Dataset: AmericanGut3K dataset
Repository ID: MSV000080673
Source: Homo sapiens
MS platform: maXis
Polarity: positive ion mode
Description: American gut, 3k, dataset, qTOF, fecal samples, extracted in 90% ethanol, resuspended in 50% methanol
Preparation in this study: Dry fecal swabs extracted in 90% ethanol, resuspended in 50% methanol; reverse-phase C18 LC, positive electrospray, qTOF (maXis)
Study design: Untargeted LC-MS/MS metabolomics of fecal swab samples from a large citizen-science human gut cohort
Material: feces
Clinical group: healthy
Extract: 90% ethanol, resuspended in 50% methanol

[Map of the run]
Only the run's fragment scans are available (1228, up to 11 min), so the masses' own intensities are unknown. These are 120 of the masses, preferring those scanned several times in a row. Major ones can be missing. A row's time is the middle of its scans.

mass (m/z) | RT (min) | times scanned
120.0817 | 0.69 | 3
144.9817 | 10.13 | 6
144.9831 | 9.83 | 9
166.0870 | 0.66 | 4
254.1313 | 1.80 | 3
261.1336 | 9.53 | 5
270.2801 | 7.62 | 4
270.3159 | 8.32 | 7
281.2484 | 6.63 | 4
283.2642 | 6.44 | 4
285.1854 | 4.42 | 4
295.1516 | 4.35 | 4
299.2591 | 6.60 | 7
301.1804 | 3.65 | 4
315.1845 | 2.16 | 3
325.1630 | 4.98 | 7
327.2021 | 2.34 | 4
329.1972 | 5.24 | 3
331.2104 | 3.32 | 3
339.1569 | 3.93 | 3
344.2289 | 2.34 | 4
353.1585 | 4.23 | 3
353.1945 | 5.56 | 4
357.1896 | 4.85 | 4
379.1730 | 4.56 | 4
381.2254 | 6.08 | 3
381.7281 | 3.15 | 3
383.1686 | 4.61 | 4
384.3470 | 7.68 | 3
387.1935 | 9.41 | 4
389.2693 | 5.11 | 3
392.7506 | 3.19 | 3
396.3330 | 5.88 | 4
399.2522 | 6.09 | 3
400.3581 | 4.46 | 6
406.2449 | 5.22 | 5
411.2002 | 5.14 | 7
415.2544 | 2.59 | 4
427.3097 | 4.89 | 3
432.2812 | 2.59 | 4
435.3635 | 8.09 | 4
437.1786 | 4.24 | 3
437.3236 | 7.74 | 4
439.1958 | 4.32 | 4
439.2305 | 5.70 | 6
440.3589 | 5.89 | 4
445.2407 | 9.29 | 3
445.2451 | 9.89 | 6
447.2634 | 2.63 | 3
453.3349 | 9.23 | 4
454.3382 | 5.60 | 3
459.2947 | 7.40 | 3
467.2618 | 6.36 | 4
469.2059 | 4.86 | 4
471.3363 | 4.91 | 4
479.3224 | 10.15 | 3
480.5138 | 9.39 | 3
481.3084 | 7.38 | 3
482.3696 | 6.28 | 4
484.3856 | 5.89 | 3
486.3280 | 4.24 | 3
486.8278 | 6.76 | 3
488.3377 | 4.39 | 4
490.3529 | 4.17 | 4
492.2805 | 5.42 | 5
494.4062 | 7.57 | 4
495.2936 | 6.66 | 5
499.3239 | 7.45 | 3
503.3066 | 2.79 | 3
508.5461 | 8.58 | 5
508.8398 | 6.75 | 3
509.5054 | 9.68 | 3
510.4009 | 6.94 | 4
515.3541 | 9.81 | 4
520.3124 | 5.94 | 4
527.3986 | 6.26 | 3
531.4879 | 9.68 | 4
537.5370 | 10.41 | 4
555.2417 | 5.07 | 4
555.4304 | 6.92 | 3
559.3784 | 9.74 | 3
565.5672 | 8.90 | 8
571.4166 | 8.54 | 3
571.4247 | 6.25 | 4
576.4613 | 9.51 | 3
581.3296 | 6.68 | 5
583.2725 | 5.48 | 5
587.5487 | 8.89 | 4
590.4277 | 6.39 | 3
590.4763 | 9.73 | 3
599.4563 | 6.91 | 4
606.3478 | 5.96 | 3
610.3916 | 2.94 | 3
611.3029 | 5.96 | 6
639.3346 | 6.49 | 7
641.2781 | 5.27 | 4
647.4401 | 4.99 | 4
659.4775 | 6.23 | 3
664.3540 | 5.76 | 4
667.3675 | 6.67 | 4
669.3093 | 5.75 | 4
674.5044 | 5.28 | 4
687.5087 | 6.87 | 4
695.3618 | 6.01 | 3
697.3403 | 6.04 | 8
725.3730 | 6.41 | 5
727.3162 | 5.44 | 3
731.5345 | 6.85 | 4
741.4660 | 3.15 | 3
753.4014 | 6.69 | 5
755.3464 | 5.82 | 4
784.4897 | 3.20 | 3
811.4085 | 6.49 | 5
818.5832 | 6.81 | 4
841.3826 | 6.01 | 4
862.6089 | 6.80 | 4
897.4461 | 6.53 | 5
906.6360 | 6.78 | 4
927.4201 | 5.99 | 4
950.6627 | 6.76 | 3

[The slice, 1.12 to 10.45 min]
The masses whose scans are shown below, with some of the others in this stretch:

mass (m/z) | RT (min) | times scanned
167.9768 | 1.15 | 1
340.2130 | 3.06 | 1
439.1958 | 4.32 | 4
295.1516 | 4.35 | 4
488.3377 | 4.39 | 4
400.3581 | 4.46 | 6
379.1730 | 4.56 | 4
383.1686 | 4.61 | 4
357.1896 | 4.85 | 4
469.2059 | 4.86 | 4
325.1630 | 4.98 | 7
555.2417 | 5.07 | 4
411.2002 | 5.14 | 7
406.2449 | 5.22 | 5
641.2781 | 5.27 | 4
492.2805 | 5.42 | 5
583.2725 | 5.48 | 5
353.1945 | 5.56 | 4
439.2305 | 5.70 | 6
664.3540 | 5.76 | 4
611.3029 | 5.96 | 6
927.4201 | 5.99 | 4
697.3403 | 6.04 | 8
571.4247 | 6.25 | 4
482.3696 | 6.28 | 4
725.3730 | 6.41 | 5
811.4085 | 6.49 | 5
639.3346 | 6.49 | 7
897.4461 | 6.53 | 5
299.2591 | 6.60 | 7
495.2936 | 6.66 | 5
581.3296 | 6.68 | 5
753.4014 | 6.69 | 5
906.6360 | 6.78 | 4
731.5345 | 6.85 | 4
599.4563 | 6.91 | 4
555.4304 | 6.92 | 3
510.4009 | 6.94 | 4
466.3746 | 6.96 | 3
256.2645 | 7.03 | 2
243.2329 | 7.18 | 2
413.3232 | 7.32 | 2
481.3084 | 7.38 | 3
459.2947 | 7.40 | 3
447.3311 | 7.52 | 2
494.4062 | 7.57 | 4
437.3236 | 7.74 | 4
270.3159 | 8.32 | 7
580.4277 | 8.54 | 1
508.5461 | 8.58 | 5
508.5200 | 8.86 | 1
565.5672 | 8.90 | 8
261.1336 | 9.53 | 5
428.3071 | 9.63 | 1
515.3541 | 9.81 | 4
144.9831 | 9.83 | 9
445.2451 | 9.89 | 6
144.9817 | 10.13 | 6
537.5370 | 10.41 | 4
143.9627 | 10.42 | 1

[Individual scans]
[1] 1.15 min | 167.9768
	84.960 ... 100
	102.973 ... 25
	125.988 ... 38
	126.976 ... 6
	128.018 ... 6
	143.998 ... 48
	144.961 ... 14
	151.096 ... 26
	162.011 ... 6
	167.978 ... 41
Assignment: Reads as inorganic or metal-containing ion.

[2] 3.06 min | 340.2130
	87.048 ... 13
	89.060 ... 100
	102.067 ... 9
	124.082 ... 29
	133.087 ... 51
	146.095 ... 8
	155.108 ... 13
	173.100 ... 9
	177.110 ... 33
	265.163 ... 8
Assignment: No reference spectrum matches. No formula scored well. Small ions: 133.087 C6H13O3+, 89.060 C4H9O2+.

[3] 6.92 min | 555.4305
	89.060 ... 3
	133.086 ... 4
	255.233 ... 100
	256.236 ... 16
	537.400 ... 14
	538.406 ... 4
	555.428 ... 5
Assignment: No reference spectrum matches. Candidate ion formulas, none certain: C30H59N4O3S+ 0.10.

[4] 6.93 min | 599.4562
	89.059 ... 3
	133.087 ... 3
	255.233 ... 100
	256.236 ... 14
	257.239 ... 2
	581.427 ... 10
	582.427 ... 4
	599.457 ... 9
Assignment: Best ion formula, uncertain: C40H59N2O2+. The call may need more than this one scan.
Fragment ions:
- 255.233 = C16H31O2+
- 599.457 = C40H59N2O2+ (precursor)

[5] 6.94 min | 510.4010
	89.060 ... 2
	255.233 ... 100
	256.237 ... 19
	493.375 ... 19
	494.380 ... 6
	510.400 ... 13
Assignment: [M+NH4]+ of C26H52O8; a weak lead is CCCCCCCCCCCCCC(=O)OCCOCCOCCOCCOCCOCCO or something close to it.
Fragment ions:
- 255.233 = C16H31O2+
- 493.375 = C26H53O8+
- 510.400 = C26H56NO8+ (precursor)

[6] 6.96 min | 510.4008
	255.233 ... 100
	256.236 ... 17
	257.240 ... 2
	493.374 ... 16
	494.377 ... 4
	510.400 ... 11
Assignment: [M+NH4]+ of C26H52O8; a weak lead is CCCCCCCCCCCCCC(=O)OCCOCCOCCOCCOCCOCCO or something close to it.
Fragment ions:
- 255.233 = C16H31O2+
- 493.374 = C26H53O8+
- 510.400 = C26H56NO8+ (precursor)

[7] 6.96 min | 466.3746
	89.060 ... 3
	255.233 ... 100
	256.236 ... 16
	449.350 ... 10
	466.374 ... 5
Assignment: Best ion formula, uncertain: C24H52NO7+. This scan alone may not settle the call.

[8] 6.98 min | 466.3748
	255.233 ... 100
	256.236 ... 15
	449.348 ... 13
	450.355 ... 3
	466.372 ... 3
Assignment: Best ion formula, uncertain: C24H52NO7+. This scan alone may not settle the call.

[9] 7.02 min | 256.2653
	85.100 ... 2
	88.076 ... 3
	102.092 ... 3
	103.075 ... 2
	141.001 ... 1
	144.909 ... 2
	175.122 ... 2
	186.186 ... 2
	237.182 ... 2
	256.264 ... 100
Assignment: Ion C16H34NO+, likely [M+H]+ of C16H33NO; structure open. This scan alone may not settle the call.
Possible structures for C16H33NO [M+H]+ (probability):
- N,N-dimethyltetradecanamide, CCCCCCCCCCCCCC(=O)N(C)C: 0.12
- other: 0.88
Fragment ions:
- 85.100 = C6H13+
- 88.076 = C4H10NO+
- 102.092 = C5H12NO+
- 186.186 = C11H24NO+
- 256.264 = C16H34NO+ (precursor)

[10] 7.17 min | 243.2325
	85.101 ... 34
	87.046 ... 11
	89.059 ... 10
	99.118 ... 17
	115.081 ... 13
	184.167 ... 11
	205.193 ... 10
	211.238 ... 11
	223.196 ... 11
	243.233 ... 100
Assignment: Ion C15H31O2+, likely [M+H]+ of C15H30O2; structure open.

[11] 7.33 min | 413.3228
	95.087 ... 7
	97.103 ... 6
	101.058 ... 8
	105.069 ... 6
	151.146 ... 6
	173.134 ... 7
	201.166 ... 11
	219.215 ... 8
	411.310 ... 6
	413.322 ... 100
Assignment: Composition C22H46NaO5+; not identified further. This ion alone may not settle the call.

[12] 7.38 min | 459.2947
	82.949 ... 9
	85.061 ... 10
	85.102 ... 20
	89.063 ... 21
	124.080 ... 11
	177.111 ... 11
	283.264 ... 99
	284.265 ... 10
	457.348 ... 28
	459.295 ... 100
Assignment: Best ion formula, uncertain: C24H43O8+. This scan alone may not settle the call.
Fragment ions:
- 177.111 = C8H17O4+
- 283.264 = C18H35O2+
- 459.295 = C24H43O8+ (precursor)

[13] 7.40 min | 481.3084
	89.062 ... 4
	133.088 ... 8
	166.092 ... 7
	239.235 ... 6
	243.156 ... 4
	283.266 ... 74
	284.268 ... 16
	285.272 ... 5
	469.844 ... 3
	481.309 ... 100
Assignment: Best ion formula, uncertain: C29H46KO3+. This ion alone may not settle the call.

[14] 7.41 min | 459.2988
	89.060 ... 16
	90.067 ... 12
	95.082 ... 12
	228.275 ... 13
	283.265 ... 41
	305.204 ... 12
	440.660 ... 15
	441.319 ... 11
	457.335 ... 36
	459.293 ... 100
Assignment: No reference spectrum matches. No formula scored well. Losses from the precursor: C6H8O6 to 283.265. Small ions: 89.060 C4H9O2+.

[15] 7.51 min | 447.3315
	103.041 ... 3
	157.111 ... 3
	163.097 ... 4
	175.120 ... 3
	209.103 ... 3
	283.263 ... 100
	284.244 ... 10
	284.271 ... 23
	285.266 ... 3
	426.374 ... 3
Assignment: Best ion formula, uncertain: C24H47O7+. This scan alone may not settle the call.
Possible structures for C24H46O7 [M+H]+ (probability):
- 2-[2-[2-(2-hexadecanoyloxyethoxy)ethoxy]ethoxy]acetic acid, CCCCCCCCCCCCCCCC(=O)OCCOCCOCCOCC(=O)O: 0.15
- CCCCCCC(O)CCCCCCCCCCC(=O)OC(CO)C1OCC(O)C1O: 0.03
- CCCCCCCCCCCCCCCC(=O)OCCOCC(O)C1OCC(O)C1O: 0.03
- other: 0.79
Fragment ions:
- 163.097 = C7H15O4+
- 283.263 = C18H35O2+

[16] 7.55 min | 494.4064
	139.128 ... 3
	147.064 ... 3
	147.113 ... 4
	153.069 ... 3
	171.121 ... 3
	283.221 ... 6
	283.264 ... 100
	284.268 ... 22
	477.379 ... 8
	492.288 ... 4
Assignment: Composition C26H56NO7+; not identified further. Much of the strong signal is not assigned to this ion.

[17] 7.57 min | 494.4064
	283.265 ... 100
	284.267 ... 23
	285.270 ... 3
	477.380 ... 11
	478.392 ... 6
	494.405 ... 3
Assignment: Composition C26H56NO7+; not identified further. Much of the strong signal is not assigned to this ion.

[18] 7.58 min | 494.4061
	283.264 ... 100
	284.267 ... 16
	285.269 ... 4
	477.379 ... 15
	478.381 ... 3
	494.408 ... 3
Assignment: Composition C26H56NO7+; not identified further. Much of the strong signal is not assigned to this ion.

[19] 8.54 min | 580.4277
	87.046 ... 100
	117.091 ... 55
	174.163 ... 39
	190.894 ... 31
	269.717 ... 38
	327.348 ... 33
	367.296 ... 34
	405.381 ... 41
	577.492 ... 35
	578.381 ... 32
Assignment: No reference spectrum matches. No formula scored well.

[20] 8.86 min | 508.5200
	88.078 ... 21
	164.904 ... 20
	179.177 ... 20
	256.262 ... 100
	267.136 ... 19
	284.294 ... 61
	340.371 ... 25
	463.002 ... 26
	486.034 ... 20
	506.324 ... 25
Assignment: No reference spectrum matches. No formula scored well.

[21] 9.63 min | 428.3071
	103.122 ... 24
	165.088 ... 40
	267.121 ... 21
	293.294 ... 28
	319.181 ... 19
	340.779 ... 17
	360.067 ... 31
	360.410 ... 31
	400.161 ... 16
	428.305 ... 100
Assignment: Best ion formula, uncertain: C22H44NaO6+. The selected precursor is its M+1 isotope peak.

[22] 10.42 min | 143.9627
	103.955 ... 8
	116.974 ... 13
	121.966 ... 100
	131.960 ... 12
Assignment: Probably not a sample metabolite as such: iron adduct ion, FeC2H4N2O2+.

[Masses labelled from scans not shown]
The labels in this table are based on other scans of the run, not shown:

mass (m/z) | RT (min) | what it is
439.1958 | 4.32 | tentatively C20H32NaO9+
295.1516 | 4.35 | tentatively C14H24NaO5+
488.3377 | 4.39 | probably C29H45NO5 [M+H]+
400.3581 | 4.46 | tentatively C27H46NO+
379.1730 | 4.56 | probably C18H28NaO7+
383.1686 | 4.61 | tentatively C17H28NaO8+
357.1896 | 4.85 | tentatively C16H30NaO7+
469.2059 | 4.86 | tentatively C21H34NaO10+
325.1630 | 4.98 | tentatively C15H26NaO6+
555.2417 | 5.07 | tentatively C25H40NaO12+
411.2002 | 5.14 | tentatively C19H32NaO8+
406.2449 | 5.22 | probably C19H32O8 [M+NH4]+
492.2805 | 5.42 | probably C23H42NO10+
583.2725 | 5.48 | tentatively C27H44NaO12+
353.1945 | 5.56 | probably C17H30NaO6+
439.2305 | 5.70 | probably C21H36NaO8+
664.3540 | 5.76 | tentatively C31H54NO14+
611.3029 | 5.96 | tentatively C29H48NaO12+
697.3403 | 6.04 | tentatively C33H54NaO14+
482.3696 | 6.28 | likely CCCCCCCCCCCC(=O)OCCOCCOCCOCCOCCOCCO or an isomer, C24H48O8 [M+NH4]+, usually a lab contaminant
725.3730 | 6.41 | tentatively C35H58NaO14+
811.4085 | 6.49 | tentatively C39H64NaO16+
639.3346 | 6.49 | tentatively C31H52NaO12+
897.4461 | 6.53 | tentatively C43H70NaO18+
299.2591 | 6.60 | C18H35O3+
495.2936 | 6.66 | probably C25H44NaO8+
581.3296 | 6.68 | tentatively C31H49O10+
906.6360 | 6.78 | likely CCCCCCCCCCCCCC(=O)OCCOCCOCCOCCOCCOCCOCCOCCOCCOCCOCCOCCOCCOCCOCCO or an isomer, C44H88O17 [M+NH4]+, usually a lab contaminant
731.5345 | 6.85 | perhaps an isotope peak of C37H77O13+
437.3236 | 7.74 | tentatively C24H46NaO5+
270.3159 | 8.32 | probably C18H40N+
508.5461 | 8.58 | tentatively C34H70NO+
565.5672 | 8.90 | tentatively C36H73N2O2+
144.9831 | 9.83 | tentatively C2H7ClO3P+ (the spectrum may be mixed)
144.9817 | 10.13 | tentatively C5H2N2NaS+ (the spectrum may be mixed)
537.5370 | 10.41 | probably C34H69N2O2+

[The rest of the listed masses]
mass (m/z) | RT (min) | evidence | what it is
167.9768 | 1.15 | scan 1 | probably an inorganic or metal-containing ion
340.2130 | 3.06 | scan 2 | unknown
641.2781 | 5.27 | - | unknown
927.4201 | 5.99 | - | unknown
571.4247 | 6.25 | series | probably an ethoxylated polymer, in a series with steps of C2H4O
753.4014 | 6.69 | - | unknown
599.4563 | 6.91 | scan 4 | tentatively C40H59N2O2+
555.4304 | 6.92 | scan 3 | unknown
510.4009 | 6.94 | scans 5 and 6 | tentatively CCCCCCCCCCCCCC(=O)OCCOCCOCCOCCOCCOCCO or an isomer, C26H52O8 [M+NH4]+, usually a lab contaminant
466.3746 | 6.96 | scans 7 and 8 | tentatively C24H52NO7+
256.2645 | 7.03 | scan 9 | probably C16H33NO [M+H]+
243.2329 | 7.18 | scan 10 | probably C15H30O2 [M+H]+
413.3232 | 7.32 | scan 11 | probably C22H46NaO5+
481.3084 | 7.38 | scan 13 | tentatively C29H46KO3+
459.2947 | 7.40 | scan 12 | tentatively C24H43O8+
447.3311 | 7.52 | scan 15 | tentatively C24H47O7+
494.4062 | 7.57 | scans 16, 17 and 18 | probably C26H56NO7+ (the spectrum may be mixed)
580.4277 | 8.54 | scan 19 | unknown
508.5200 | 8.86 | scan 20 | unknown
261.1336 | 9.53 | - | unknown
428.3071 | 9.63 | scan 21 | perhaps an isotope peak of C22H44NaO6+
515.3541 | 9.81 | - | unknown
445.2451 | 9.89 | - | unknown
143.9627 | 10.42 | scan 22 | probably an iron adduct ion